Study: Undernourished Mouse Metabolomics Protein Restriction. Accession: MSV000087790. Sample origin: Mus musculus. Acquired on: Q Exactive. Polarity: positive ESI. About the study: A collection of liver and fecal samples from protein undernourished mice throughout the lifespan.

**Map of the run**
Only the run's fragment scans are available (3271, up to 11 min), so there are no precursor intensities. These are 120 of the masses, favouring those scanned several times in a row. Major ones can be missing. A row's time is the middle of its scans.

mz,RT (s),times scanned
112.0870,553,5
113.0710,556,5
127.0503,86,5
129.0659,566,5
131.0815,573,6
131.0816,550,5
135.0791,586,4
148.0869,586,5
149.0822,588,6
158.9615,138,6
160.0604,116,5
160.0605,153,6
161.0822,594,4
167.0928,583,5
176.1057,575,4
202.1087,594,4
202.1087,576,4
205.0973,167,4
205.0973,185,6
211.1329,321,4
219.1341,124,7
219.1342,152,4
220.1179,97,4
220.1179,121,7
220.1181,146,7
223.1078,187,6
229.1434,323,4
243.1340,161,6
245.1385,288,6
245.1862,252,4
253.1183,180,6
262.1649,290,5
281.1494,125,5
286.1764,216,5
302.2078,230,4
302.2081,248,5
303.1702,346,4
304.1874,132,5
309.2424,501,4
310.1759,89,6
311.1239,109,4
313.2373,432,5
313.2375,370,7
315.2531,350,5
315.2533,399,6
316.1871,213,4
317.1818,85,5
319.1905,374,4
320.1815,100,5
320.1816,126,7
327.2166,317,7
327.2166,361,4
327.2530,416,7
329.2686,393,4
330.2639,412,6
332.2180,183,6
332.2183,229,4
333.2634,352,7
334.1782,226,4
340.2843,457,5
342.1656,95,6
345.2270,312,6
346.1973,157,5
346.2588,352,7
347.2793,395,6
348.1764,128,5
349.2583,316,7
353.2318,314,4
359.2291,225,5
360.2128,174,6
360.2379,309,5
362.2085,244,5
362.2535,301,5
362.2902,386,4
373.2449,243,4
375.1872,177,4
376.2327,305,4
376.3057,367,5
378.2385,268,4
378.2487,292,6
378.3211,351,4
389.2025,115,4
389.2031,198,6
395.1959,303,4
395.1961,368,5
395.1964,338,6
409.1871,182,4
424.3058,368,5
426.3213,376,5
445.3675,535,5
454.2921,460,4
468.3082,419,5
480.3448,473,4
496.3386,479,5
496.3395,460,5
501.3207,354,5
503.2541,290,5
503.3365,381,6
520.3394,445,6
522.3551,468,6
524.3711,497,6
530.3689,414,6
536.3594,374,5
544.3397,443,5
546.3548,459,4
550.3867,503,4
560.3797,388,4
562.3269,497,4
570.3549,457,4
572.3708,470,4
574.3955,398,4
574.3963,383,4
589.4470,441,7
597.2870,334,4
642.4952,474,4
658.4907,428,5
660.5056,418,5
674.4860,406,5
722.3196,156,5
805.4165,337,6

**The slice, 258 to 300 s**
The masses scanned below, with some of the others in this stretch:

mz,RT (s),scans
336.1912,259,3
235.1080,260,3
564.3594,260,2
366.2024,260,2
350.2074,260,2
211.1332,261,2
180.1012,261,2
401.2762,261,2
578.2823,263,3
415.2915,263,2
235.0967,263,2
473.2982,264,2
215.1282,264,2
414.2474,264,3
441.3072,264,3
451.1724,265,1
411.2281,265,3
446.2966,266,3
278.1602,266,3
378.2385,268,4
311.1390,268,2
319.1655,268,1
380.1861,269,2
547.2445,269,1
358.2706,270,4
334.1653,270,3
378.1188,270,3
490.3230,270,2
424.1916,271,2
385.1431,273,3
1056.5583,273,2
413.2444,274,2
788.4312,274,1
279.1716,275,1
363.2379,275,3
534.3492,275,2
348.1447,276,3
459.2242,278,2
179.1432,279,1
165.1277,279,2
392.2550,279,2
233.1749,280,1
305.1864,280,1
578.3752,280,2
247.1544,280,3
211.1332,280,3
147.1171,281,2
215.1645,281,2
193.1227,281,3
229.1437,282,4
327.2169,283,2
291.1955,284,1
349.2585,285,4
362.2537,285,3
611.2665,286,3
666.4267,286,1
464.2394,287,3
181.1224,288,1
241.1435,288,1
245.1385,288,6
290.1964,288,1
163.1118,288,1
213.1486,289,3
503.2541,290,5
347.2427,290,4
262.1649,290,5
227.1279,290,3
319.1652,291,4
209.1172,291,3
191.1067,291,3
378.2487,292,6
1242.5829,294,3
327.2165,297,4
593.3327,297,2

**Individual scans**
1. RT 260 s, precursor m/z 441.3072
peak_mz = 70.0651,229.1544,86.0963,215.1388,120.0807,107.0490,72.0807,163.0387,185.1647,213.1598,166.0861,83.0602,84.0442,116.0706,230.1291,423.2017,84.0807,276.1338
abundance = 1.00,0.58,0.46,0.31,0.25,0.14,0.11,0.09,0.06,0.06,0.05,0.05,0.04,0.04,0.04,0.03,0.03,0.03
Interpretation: Ion C22H41N4O5+, likely [M+H]+ of C22H40N4O5; structure open. Likely class: Polypeptides.
Peak formulas, by exact mass: 70.0651 C4H8N+; 72.0807 C4H10N+; 83.0602 C4H7N2+; 86.0963 C5H12N+; 107.0490 C7H7O+; 120.0807 C8H10N+; 163.0387 C9H7O3+; 166.0861 C9H12NO2+; 185.1647 C10H21N2O+; 213.1598 C11H21N2O2+; 215.1388 C10H19N2O3+; 229.1544 C11H21N2O3+

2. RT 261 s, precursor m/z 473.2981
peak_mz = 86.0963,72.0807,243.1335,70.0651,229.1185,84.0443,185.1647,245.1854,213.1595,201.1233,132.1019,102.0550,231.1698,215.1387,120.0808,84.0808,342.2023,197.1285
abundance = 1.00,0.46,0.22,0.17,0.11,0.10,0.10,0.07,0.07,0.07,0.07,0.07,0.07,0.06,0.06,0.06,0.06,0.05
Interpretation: Ion C22H41N4O7+, likely [M+H]+ of C22H40N4O7; structure open.
Peak formulas, by exact mass: 70.0651 C4H8N+; 72.0807 C4H10N+; 84.0443 C4H6NO+; 84.0808 C5H10N+; 86.0963 C5H12N+; 102.0550 C4H8NO2+; 120.0808 C8H10N+; 132.1019 C6H14NO2+; 185.1647 C10H21N2O+; 197.1285 C10H17N2O2+; 201.1233 C9H17N2O3+; 213.1595 C11H21N2O2+; 215.1387 C10H19N2O3+; 229.1185 C10H17N2O4+; 231.1698 C11H23N2O3+; 243.1335 C11H19N2O4+; 245.1854 C12H25N2O3+; 342.2023 C16H28N3O5+

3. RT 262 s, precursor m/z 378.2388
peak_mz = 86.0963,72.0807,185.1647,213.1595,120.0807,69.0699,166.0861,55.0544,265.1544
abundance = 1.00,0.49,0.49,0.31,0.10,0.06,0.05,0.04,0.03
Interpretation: Ion C20H32N3O4+, likely [M+H]+ of C20H31N3O4; structure open. Likely class: Polypeptides.
Possible structures for C20H31N3O4 [M+H]+ (probability): Ile-Val-Phe, CCC(C)C(N)C(=O)NC(C(=O)NC(Cc1ccccc1)C(=O)O)C(C)C, p=44%; Leu-Val-Phe, CC(C)CC(N)C(=O)NC(C(=O)NC(Cc1ccccc1)C(=O)O)C(C)C, p=4%; Val-Ile-Phe, CCC(C)C(NC(=O)C(N)C(C)C)C(=O)NC(Cc1ccccc1)C(=O)O, p=3%; something else, p=49%
Peak formulas, by exact mass: 69.0699 C5H9+; 72.0807 C4H10N+; 86.0963 C5H12N+; 120.0807 C8H10N+; 166.0861 C9H12NO2+; 185.1647 C10H21N2O+; 213.1595 C11H21N2O2+

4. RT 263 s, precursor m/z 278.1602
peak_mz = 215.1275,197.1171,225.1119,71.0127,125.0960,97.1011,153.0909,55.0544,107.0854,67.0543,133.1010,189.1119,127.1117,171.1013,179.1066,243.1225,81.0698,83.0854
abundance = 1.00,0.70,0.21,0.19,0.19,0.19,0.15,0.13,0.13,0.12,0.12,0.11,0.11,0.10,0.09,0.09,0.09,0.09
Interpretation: Ion C12H24NO6+, likely [M+NH4]+ of C12H20O6; structure open.
Possible structures for C12H20O6 [M+NH4]+ (probability): O=C(O)CCCCCCCC(=O)CC(O)C(=O)O (in silico), p=13%; 8-[(2S,4S)-2,4-dihydroxy-3-oxooxolan-2-yl]octanoic acid, O=C(O)CCCCCCCC1(O)OCC(O)C1=O, p=9%; something else, p=78%
Peak formulas, by exact mass: 55.0544 C4H7+; 67.0543 C5H7+; 71.0127 C3H3O2+; 81.0698 C6H9+; 83.0854 C6H11+; 97.1011 C7H13+; 107.0854 C8H11+; 125.0960 C8H13O+; 127.1117 C8H15O+; 133.1010 C10H13+; 153.0909 C9H13O2+; 171.1013 C9H15O3+; 179.1066 C11H15O2+; 189.1119 C9H17O4+; 197.1171 C11H17O3+; 215.1275 C11H19O4+; 225.1119 C12H17O4+; 243.1225 C12H19O5+

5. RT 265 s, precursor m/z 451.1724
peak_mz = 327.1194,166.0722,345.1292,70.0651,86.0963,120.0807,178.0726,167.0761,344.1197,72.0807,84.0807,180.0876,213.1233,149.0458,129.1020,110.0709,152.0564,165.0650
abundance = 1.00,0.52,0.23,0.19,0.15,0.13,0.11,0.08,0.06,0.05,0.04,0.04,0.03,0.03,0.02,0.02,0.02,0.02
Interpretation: Small ions: 166.0722 C6H8N5O+, 120.0807 C8H10N+, 86.0963 C5H12N+, 72.0807 C4H10N+, 70.0651 C4H8N+. Often a marker: 86.0963 (leucine or isoleucine immonium), 70.0651 (proline immonium); isomers are possible. Tentative formulas, best first: C22H23N6O5+ 0.12.

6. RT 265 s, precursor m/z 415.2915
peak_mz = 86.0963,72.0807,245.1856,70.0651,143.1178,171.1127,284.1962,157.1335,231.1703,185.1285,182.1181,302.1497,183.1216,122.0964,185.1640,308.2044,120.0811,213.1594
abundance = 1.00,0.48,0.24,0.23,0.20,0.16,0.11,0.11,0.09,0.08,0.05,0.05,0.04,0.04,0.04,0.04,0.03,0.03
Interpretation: Ion C20H39N4O5+, likely [M+H]+ of C20H38N4O5; structure open.
Possible structures for C20H38N4O5 [M+H]+ (probability): CCC(C)C(NC(=O)C(NC(=O)C(NC(=O)C(C)N)C(C)CC)C(C)C)C(=O)O (in silico), p=7%; CCC(C)C(NC(=O)C(C)N)C(=O)NC(C(=O)NC(CC(C)C)C(=O)O)C(C)C (in silico), p=3%; something else, p=90%
Peak formulas, by exact mass: 70.0651 C4H8N+; 72.0807 C4H10N+; 86.0963 C5H12N+; 122.0964 C8H12N+; 143.1178 C7H15N2O+; 157.1335 C8H17N2O+; 171.1127 C8H15N2O2+; 182.1181 C10H16NO2+; 185.1285 C9H17N2O2+; 231.1703 C11H23N2O3+; 245.1856 C12H25N2O3+; 284.1962 C14H26N3O3+

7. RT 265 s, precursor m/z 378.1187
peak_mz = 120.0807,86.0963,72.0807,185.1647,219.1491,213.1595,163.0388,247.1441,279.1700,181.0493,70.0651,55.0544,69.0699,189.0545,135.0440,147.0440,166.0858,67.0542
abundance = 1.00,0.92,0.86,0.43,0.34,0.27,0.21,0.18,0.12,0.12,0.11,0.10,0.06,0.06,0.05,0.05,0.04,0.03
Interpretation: Best ion formula, uncertain: C18H20NO8+. This scan alone may not settle the call.
Peak formulas, by exact mass: 55.0544 C4H7+; 69.0699 C5H9+; 135.0440 C8H7O2+; 147.0440 C9H7O2+; 163.0388 C9H7O3+; 181.0493 C9H9O4+; 189.0545 C11H9O3+

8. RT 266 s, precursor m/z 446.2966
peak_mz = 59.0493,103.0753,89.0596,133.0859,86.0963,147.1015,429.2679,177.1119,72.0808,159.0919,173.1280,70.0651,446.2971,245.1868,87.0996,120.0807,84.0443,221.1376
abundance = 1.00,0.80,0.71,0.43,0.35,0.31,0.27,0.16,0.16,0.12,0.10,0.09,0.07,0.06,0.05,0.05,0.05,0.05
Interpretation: Ion formula C19H44NO10+; adduct and structure open. Likely class: Organooxygen compounds.
Peak formulas, by exact mass: 59.0493 C3H7O+; 89.0596 C4H9O2+; 103.0753 C5H11O2+; 133.0859 C6H13O3+; 147.1015 C7H15O3+; 177.1119 C8H17O4+; 221.1376 C10H21O5+; 429.2679 C19H41O10+; 446.2971 precursor

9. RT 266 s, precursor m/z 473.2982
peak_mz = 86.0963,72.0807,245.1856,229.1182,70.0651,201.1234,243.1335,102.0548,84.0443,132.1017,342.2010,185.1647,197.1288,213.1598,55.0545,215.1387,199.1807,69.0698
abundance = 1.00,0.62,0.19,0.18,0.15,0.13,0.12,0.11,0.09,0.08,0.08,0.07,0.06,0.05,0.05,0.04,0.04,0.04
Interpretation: Ion C22H41N4O7+, likely [M+H]+ of C22H40N4O7; structure open.
Peak formulas, by exact mass: 55.0545 C4H7+; 70.0651 C4H8N+; 72.0807 C4H10N+; 84.0443 C4H6NO+; 86.0963 C5H12N+; 102.0548 C4H8NO2+; 132.1017 C6H14NO2+; 185.1647 C10H21N2O+; 197.1288 C10H17N2O2+; 201.1234 C9H17N2O3+; 213.1598 C11H21N2O2+; 215.1387 C10H19N2O3+; 229.1182 C10H17N2O4+; 243.1335 C11H19N2O4+; 245.1856 C12H25N2O3+; 342.2010 C16H28N3O5+

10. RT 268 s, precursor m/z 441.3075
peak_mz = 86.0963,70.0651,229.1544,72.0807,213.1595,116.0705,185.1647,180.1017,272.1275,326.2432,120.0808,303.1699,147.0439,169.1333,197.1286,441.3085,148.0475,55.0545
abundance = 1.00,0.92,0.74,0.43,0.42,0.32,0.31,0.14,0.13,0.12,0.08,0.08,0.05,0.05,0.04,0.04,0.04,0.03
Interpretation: Ion C22H41N4O5+, likely [M+H]+ of C22H40N4O5; structure open.
Peak formulas, by exact mass: 70.0651 C4H8N+; 72.0807 C4H10N+; 86.0963 C5H12N+; 116.0705 C5H10NO2+; 120.0808 C8H10N+; 147.0439 C9H7O2+; 169.1333 C9H17N2O+; 180.1017 C10H14NO2+; 185.1647 C10H21N2O+; 197.1286 C10H17N2O2+; 213.1595 C11H21N2O2+; 229.1544 C11H21N2O3+; 326.2432 C17H32N3O3+; 441.3085 precursor

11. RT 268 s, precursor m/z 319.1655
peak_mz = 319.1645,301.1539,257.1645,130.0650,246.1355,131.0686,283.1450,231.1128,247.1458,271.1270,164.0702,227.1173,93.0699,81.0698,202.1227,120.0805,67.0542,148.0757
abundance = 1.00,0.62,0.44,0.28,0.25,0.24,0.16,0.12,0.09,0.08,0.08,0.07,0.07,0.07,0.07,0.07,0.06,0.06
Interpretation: Ion C17H23N2O4+, likely [M+H]+ of C17H22N2O4; structure open.
Possible structures for C17H22N2O4 [M+H]+ (probability): CCc1c(Cc2[nH]c(C(=O)O)c(C)c2CC)[nH]c(C(=O)O)c1C, p=20%; something else, p=80%
Peak formulas, by exact mass: 67.0542 C5H7+; 81.0698 C6H9+; 93.0699 C7H9+; 120.0805 C8H10N+; 130.0650 C9H8N+; 148.0757 C9H10NO+; 164.0702 C9H10NO2+; 202.1227 C13H16NO+; 227.1173 C14H15N2O+; 231.1128 C13H15N2O2+; 246.1355 C14H18N2O2+•; 257.1645 C16H21N2O+; 301.1539 C17H21N2O3+; 319.1645 precursor

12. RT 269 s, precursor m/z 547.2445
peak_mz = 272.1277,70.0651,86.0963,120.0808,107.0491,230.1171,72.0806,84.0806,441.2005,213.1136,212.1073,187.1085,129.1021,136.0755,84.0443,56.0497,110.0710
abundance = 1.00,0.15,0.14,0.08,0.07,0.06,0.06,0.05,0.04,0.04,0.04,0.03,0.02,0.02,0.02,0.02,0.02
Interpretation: Small ions: 120.0808 C8H10N+, 107.0491 C7H7O+, 86.0963 C5H12N+, 72.0806 C4H10N+, 70.0651 C4H8N+. Tentative formulas, best first: C31H35N2O7+ 0.17; C19H39N4O14+ 0.10.

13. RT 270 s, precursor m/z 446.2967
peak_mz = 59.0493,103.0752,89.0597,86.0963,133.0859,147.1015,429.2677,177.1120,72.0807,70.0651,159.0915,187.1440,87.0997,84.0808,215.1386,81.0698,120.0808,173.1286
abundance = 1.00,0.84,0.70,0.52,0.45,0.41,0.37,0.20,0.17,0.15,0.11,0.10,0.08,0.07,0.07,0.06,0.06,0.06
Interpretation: Ion formula C19H44NO10+; adduct and structure open. Likely class: Organooxygen compounds.
Peak formulas, by exact mass: 59.0493 C3H7O+; 81.0698 C6H9+; 89.0597 C4H9O2+; 103.0752 C5H11O2+; 133.0859 C6H13O3+; 147.1015 C7H15O3+; 177.1120 C8H17O4+; 429.2677 C19H41O10+

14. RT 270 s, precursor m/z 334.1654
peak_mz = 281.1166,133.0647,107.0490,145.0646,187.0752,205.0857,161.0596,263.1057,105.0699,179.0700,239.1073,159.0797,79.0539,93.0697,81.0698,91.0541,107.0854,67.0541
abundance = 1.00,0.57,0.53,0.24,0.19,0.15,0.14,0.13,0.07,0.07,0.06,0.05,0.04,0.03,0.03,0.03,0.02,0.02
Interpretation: Ion C18H24NO5+, likely [M+NH4]+ of C18H20O5; structure open.
Peak formulas, by exact mass: 79.0539 C6H7+; 105.0699 C8H9+; 107.0490 C7H7O+; 133.0647 C9H9O+; 145.0646 C10H9O+; 159.0797 C11H11O+; 161.0596 C10H9O2+; 179.0700 C10H11O3+; 187.0752 C12H11O2+; 205.0857 C12H13O3+; 239.1073 C16H15O2+; 263.1057 C18H15O2+; 281.1166 C18H17O3+

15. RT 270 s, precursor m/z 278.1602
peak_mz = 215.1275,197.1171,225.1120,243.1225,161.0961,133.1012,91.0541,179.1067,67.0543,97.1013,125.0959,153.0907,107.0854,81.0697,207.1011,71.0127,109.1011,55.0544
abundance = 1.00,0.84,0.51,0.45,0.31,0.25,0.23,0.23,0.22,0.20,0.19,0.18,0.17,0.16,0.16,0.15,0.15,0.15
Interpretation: Ion C12H24NO6+, likely [M+NH4]+ of C12H20O6; structure open.
Possible structures for C12H20O6 [M+NH4]+ (probability): O=C(O)CCCCCCCC(=O)CC(O)C(=O)O (in silico), p=13%; 8-[(2S,4S)-2,4-dihydroxy-3-oxooxolan-2-yl]octanoic acid, O=C(O)CCCCCCCC1(O)OCC(O)C1=O, p=9%; something else, p=78%
Peak formulas, by exact mass: 55.0544 C4H7+; 67.0543 C5H7+; 71.0127 C3H3O2+; 81.0697 C6H9+; 91.0541 C7H7+; 97.1013 C7H13+; 107.0854 C8H11+; 109.1011 C8H13+; 125.0959 C8H13O+; 133.1012 C10H13+; 153.0907 C9H13O2+; 161.0961 C11H13O+; 179.1067 C11H15O2+; 197.1171 C11H17O3+; 207.1011 C12H15O3+; 215.1275 C11H19O4+; 225.1120 C12H17O4+; 243.1225 C12H19O5+

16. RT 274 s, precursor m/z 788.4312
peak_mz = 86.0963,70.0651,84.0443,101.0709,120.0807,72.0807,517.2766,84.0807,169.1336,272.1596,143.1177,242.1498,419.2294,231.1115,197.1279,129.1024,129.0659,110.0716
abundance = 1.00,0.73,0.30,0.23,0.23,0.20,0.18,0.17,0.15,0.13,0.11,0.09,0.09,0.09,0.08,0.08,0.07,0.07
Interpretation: Ion C37H58N9O10+, likely [M+H]+ of C37H57N9O10; structure open. Likely class: Polypeptides.
Peak formulas, by exact mass: 70.0651 C4H8N+; 72.0807 C4H10N+; 84.0443 C4H6NO+; 84.0807 C5H10N+; 86.0963 C5H12N+; 101.0709 C4H9N2O+; 110.0716 C5H8N3+; 120.0807 C8H10N+; 129.0659 C5H9N2O2+; 129.1024 C6H13N2O+; 143.1177 C7H15N2O+; 169.1336 C9H17N2O+; 197.1279 C10H17N2O2+; 242.1498 C11H20N3O3+; 272.1596 C12H22N3O4+

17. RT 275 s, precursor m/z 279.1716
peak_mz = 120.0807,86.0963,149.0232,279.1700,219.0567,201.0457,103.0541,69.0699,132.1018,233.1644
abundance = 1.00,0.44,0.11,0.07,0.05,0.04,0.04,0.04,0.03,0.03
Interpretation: Tentatively H-Phe-Leu-OH, CC(C)CC(NC(=O)C(N)Cc1ccccc1)C(=O)O or a related isomer (C15H22N2O3, [M+H]+). Likely class: Carboxylic acids and derivatives.
Peak formulas, by exact mass: 86.0963 C5H12N+; 103.0541 C8H7+; 120.0807 C8H10N+; 149.0232 C8H5O3+; 279.1700 precursor

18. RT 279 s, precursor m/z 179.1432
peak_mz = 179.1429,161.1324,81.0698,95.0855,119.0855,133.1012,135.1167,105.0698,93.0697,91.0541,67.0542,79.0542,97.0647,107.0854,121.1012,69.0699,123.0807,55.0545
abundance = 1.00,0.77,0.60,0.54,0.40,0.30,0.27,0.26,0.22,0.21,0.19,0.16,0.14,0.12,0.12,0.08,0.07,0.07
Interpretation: Level 3: related to the [M+H-2H2O]+ ion of 12-Hydroxy lauric acid, O=C(O)CCCCCCCCCCCO, with -H2 (-2.0157 Da). Ion formula C12H19O+. The formula is firmer than the structure.
Peak formulas, by exact mass: 55.0545 C4H7+; 67.0542 C5H7+; 69.0699 C5H9+; 79.0542 C6H7+; 81.0698 C6H9+; 91.0541 C7H7+; 93.0697 C7H9+; 95.0855 C7H11+; 97.0647 C6H9O+; 105.0698 C8H9+; 107.0854 C8H11+; 119.0855 C9H11+; 121.1012 C9H13+; 123.0807 C8H11O+; 133.1012 C10H13+; 135.1167 C10H15+; 161.1324 C12H17+; 179.1429 precursor

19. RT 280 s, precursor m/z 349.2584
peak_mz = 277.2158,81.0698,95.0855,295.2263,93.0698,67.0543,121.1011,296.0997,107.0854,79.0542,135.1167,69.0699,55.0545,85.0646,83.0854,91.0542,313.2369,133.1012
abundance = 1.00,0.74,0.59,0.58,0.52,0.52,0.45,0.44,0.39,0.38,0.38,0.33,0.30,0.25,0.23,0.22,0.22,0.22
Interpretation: Level 3: related to FA 18:1;O2, with +H2O2 (+34.0055 Da). Likely C18H36O6, observed as [M+H]+. The link is tentative.
Peak formulas, by exact mass: 55.0545 C4H7+; 67.0543 C5H7+; 69.0699 C5H9+; 79.0542 C6H7+; 81.0698 C6H9+; 83.0854 C6H11+; 85.0646 C5H9O+; 91.0542 C7H7+; 93.0698 C7H9+; 95.0855 C7H11+; 107.0854 C8H11+; 121.1011 C9H13+; 135.1167 C10H15+; 295.2263 C18H31O3+; 313.2369 C18H33O4+

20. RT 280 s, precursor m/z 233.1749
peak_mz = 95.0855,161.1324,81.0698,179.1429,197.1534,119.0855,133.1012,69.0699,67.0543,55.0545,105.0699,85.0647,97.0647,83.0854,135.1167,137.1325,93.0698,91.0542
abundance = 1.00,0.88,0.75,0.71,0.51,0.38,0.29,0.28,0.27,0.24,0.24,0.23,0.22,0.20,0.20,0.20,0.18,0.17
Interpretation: Ion C12H25O4+, likely [M+H]+ of C12H24O4; structure open.
Possible structures for C12H24O4 [M+H]+ (probability): 11,12-dihydroxydodecanoic acid, O=C(O)CCCCCCCCCC(O)CO, p=4%; O=C(O)CCCCC(O)CCCCCCO (in silico), p=3%; O=C(O)CCCCCC(O)CCCCCO (in silico), p=3%; something else, p=90%
Peak formulas, by exact mass: 55.0545 C4H7+; 67.0543 C5H7+; 69.0699 C5H9+; 81.0698 C6H9+; 83.0854 C6H11+; 85.0647 C5H9O+; 91.0542 C7H7+; 93.0698 C7H9+; 95.0855 C7H11+; 97.0647 C6H9O+; 105.0699 C8H9+; 119.0855 C9H11+; 133.1012 C10H13+; 135.1167 C10H15+; 137.1325 C10H17+; 161.1324 C12H17+; 179.1429 C12H19O+; 197.1534 C12H21O2+

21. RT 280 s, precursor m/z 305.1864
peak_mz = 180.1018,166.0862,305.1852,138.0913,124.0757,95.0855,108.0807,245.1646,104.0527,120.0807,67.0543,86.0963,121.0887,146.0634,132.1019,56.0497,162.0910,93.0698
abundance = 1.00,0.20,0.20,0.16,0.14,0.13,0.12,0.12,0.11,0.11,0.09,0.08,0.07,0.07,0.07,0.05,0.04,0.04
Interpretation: Best ion formula, uncertain: C17H25N2O3+. This scan alone may not settle the call.
Peak formulas, by exact mass: 56.0497 C3H6N+; 67.0543 C5H7+; 86.0963 C5H12N+; 95.0855 C7H11+; 108.0807 C7H10N+; 120.0807 C8H10N+; 124.0757 C7H10NO+; 132.1019 C6H14NO2+; 138.0913 C8H12NO+; 162.0910 C10H12NO+; 166.0862 C9H12NO2+; 180.1018 C10H14NO2+; 245.1646 C15H21N2O+; 305.1852 precursor

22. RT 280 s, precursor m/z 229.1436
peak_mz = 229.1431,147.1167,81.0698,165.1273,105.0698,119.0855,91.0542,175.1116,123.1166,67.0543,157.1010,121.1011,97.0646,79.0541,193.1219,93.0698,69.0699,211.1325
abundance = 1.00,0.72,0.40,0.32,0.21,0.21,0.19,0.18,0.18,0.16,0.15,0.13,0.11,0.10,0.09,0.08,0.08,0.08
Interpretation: FA 12:2;O2, C12H20O4, [M+H]+ (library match).
Peak formulas, by exact mass: 67.0543 C5H7+; 69.0699 C5H9+; 79.0541 C6H7+; 81.0698 C6H9+; 91.0542 C7H7+; 93.0698 C7H9+; 97.0646 C6H9O+; 105.0698 C8H9+; 119.0855 C9H11+; 121.1011 C9H13+; 123.1166 C9H15+; 147.1167 C11H15+; 157.1010 C12H13+; 165.1273 C11H17O+; 175.1116 C12H15O+; 193.1219 C12H17O2+; 229.1431 precursor

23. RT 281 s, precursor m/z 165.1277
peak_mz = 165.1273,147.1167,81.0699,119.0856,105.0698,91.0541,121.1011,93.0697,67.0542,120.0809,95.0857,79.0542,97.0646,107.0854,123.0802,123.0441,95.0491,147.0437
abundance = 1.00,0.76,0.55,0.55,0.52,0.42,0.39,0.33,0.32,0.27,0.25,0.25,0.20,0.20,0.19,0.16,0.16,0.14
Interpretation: Level 4: C11H17O+.
Peak formulas, by exact mass: 67.0542 C5H7+; 79.0542 C6H7+; 81.0699 C6H9+; 91.0541 C7H7+; 93.0697 C7H9+; 95.0491 C6H7O+; 95.0857 C7H11+; 97.0646 C6H9O+; 105.0698 C8H9+; 107.0854 C8H11+; 119.0856 C9H11+; 121.1011 C9H13+; 123.0802 C8H11O+; 147.1167 C11H15+; 165.1273 precursor

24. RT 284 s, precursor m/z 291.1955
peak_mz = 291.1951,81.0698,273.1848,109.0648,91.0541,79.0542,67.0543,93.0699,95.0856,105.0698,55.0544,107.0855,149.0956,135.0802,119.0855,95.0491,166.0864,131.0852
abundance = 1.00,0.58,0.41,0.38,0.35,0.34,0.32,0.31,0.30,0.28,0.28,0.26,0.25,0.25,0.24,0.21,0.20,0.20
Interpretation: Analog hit: FA 18:3;O2 | [M+H-H2O]+ | delta -2.0157 | -H2. That gives C18H27O3+. Treat the relationship as a lead only.
Peak formulas, by exact mass: 55.0544 C4H7+; 67.0543 C5H7+; 79.0542 C6H7+; 81.0698 C6H9+; 91.0541 C7H7+; 93.0699 C7H9+; 95.0491 C6H7O+; 95.0856 C7H11+; 105.0698 C8H9+; 107.0855 C8H11+; 109.0648 C7H9O+; 119.0855 C9H11+; 131.0852 C10H11+; 135.0802 C9H11O+; 149.0956 C10H13O+; 273.1848 C18H25O2+; 291.1951 precursor

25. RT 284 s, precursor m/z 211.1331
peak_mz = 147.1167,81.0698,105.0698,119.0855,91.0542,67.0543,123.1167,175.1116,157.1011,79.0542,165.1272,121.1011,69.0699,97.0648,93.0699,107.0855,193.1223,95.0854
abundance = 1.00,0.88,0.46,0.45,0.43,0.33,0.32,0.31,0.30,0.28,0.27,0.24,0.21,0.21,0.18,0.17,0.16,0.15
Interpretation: Elutes with scan 22, and the two masses fit one molecule, C12H20O4, as [M+H]+ there and [M+H-H2O]+ here. That would make the ion C12H19O3+.
Peak formulas, by exact mass: 67.0543 C5H7+; 69.0699 C5H9+; 79.0542 C6H7+; 81.0698 C6H9+; 91.0542 C7H7+; 93.0699 C7H9+; 95.0854 C7H11+; 97.0648 C6H9O+; 105.0698 C8H9+; 107.0855 C8H11+; 119.0855 C9H11+; 121.1011 C9H13+; 123.1167 C9H15+; 147.1167 C11H15+; 157.1011 C12H13+; 165.1272 C11H17O+; 175.1116 C12H15O+; 193.1223 C12H17O2+

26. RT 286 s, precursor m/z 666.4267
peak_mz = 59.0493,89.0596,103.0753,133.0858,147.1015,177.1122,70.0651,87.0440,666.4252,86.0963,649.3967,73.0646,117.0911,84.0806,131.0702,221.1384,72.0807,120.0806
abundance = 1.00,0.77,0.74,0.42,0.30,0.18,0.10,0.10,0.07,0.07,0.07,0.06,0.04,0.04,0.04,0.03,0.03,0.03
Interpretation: Ion C29H64NO15+, likely [M+NH4]+ of C29H60O15; structure open.
Possible structures for C29H60O15 [M+NH4]+ (probability): COCCOCCOCCOCCOCCOCCOCCOCCOCCOCCOCCOCCOCCOCCO, p=49%; something else, p=51%
Peak formulas, by exact mass: 59.0493 C3H7O+; 73.0646 C4H9O+; 87.0440 C4H7O2+; 89.0596 C4H9O2+; 103.0753 C5H11O2+; 117.0911 C6H13O2+; 133.0858 C6H13O3+; 147.1015 C7H15O3+; 177.1122 C8H17O4+; 666.4252 precursor

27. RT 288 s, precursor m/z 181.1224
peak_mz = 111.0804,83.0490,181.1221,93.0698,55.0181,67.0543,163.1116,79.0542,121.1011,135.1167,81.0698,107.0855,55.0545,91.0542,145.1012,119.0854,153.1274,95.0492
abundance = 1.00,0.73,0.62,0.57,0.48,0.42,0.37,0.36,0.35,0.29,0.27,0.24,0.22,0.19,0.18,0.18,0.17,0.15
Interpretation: Ion formula C11H17O2+; adduct and structure open.
Peak formulas, by exact mass: 55.0181 C3H3O+; 55.0545 C4H7+; 67.0543 C5H7+; 79.0542 C6H7+; 81.0698 C6H9+; 83.0490 C5H7O+; 91.0542 C7H7+; 93.0698 C7H9+; 95.0492 C6H7O+; 107.0855 C8H11+; 111.0804 C7H11O+; 119.0854 C9H11+; 121.1011 C9H13+; 135.1167 C10H15+; 145.1012 C11H13+; 153.1274 C10H17O+; 163.1116 C11H15O+; 181.1221 precursor

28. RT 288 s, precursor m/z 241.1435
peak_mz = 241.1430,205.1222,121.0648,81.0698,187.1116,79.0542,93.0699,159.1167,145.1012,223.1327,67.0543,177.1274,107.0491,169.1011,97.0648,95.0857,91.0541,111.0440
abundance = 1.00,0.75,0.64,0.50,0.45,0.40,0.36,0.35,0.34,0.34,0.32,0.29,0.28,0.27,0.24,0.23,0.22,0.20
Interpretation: Ion C13H21O4+, likely [M+H]+ of C13H20O4; structure open.
Peak formulas, by exact mass: 67.0543 C5H7+; 79.0542 C6H7+; 81.0698 C6H9+; 91.0541 C7H7+; 93.0699 C7H9+; 95.0857 C7H11+; 97.0648 C6H9O+; 107.0491 C7H7O+; 111.0440 C6H7O2+; 121.0648 C8H9O+; 145.1012 C11H13+; 159.1167 C12H15+; 169.1011 C13H13+; 177.1274 C12H17O+; 187.1116 C13H15O+; 205.1222 C13H17O2+; 223.1327 C13H19O3+; 241.1430 precursor

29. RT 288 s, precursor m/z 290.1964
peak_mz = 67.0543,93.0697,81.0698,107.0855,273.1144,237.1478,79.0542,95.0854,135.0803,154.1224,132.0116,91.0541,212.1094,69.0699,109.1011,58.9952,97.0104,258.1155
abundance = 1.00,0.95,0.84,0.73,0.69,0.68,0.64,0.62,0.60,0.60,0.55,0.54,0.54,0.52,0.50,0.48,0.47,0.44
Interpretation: Ion formula C14H28NO5+; adduct and structure open. This scan alone may not settle the call.
Peak formulas, by exact mass: 67.0543 C5H7+; 69.0699 C5H9+; 79.0542 C6H7+; 81.0698 C6H9+; 91.0541 C7H7+; 93.0697 C7H9+; 95.0854 C7H11+; 107.0855 C8H11+; 109.1011 C8H13+; 135.0803 C9H11O+; 154.1224 C9H16NO+; 237.1478 C14H21O3+

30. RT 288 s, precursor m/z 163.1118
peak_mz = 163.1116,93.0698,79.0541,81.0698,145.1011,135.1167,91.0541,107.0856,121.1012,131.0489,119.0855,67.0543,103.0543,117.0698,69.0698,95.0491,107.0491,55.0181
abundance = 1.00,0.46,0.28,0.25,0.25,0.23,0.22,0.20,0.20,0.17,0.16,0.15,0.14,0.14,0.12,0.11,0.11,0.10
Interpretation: Ion formula C11H15O+; adduct and structure open.
Peak formulas, by exact mass: 55.0181 C3H3O+; 67.0543 C5H7+; 69.0698 C5H9+; 79.0541 C6H7+; 81.0698 C6H9+; 91.0541 C7H7+; 93.0698 C7H9+; 95.0491 C6H7O+; 103.0543 C8H7+; 107.0491 C7H7O+; 107.0856 C8H11+; 117.0698 C9H9+; 119.0855 C9H11+; 121.1012 C9H13+; 135.1167 C10H15+; 145.1011 C11H13+; 163.1116 precursor

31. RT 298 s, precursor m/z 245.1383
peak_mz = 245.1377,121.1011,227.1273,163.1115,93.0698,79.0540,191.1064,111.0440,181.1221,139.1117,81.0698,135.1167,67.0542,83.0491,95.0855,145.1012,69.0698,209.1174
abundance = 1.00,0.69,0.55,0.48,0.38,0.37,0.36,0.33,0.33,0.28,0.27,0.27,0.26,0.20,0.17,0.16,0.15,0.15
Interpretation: Neutral losses: H2O to 227.1273, 2 H2O to 209.1174, 3 H2O to 191.1064, CH2O2 + H2O to 181.1221. Small ions: 139.1117 C9H15O+, 135.1167 C10H15+, 121.1011 C9H13+, 111.0440 C6H7O2+, 95.0855 C7H11+, 93.0698 C7H9+, 83.0491 C5H7O+, 81.0698 C6H9+, 79.0540 C6H7+, 69.0698 C5H9+, 67.0542 C5H7+.

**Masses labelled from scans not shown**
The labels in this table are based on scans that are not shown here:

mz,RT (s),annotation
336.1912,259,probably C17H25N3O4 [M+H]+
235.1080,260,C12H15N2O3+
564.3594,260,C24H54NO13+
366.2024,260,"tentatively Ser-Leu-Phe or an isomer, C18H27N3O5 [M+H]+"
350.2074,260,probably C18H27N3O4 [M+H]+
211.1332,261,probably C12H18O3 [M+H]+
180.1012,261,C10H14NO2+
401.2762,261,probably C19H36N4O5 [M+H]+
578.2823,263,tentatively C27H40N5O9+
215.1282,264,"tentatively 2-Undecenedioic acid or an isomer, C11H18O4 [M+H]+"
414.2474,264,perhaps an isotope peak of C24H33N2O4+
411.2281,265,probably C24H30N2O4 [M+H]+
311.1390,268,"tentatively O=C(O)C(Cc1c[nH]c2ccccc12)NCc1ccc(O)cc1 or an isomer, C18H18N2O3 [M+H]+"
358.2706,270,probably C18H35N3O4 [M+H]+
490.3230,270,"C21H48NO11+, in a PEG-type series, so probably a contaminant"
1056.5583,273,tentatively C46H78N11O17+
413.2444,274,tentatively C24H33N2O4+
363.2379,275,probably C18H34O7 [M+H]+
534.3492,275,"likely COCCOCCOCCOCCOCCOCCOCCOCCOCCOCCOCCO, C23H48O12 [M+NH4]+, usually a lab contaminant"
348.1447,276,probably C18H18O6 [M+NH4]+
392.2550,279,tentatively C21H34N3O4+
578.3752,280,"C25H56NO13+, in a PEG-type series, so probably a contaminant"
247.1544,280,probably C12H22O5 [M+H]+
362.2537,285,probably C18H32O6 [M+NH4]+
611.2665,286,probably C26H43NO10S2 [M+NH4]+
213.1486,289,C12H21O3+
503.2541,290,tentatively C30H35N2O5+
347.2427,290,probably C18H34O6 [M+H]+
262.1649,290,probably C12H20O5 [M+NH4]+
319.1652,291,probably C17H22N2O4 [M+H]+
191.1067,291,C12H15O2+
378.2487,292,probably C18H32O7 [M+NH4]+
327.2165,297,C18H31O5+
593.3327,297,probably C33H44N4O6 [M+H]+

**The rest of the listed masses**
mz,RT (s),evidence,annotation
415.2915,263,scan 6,probably C20H38N4O5 [M+H]+
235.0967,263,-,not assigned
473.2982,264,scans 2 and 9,probably C22H40N4O7 [M+H]+
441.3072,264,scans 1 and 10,probably C22H40N4O5 [M+H]+
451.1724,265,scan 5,not assigned
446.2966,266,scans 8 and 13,"C19H44NO10+, in a PEG-type series, so probably a contaminant"
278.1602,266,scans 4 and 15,probably C12H20O6 [M+NH4]+
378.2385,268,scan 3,probably C20H31N3O4 [M+H]+
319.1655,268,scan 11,probably C17H22N2O4 [M+H]+
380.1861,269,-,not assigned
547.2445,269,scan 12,not assigned
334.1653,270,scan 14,probably C18H20O5 [M+NH4]+
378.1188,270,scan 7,tentatively C18H20NO8+
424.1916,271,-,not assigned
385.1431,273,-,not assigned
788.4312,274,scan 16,probably C37H57N9O10 [M+H]+
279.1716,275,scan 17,"tentatively H-Phe-Leu-OH or an isomer, C15H22N2O3 [M+H]+"
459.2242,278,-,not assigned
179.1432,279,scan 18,C12H19O+
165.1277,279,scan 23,C11H17O+
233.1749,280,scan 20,probably C12H24O4 [M+H]+
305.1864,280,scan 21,tentatively C17H25N2O3+
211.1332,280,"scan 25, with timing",probably [M+H-H2O]+ of the molecule that gives 229.1437 (putatively FA 12:2;O2)
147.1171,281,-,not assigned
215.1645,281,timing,probably [M+H-H2O]+ of the molecule that gives 233.1749 (C12H24O4)
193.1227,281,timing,probably [M+H-2H2O]+ of the molecule that gives 229.1437 (putatively FA 12:2;O2)
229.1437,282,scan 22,"putatively FA 12:2;O2, C12H20O4 [M+H]+"
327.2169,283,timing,probably [M+H-H2O]+ of the molecule that gives 362.2537 (C18H32O6)
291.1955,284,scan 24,C18H27O3+
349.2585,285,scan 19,probably C18H36O6 [M+H]+
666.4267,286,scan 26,"probably C29H60O15 [M+NH4]+, in a PEG-type series, so probably a contaminant"
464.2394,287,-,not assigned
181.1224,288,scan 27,C11H17O2+
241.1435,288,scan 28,probably C13H20O4 [M+H]+
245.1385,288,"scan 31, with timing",probably [M+H]+ of the molecule that gives 262.1649 (C12H20O5)
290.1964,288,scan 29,probably C14H28NO5+
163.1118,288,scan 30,C11H15O+
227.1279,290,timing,probably [M+H-H2O]+ of the molecule that gives 262.1649 (C12H20O5)
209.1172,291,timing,probably [M+H-2H2O]+ of the molecule that gives 262.1649 (C12H20O5)
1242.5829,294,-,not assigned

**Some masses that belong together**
- At 280 s, 2 masses probably come from one molecule, C12H24O4: 233.1749 [M+H]+ and 215.1645 [M+H-H2O]+.
- At 282 s, 3 masses probably come from one molecule, putatively FA 12:2;O2 (C12H20O4): 229.1437 [M+H]+, 211.1332 [M+H-H2O]+ and 193.1227 [M+H-2H2O]+.
- At 285 s, 2 masses probably come from one molecule, C18H32O6: 362.2537 [M+NH4]+ and 327.2169 [M+H-H2O]+.
- At 290 s, 4 masses probably come from one molecule, C12H20O5: 262.1649 [M+NH4]+, 245.1385 [M+H]+, 227.1279 [M+H-H2O]+ and 209.1172 [M+H-2H2O]+.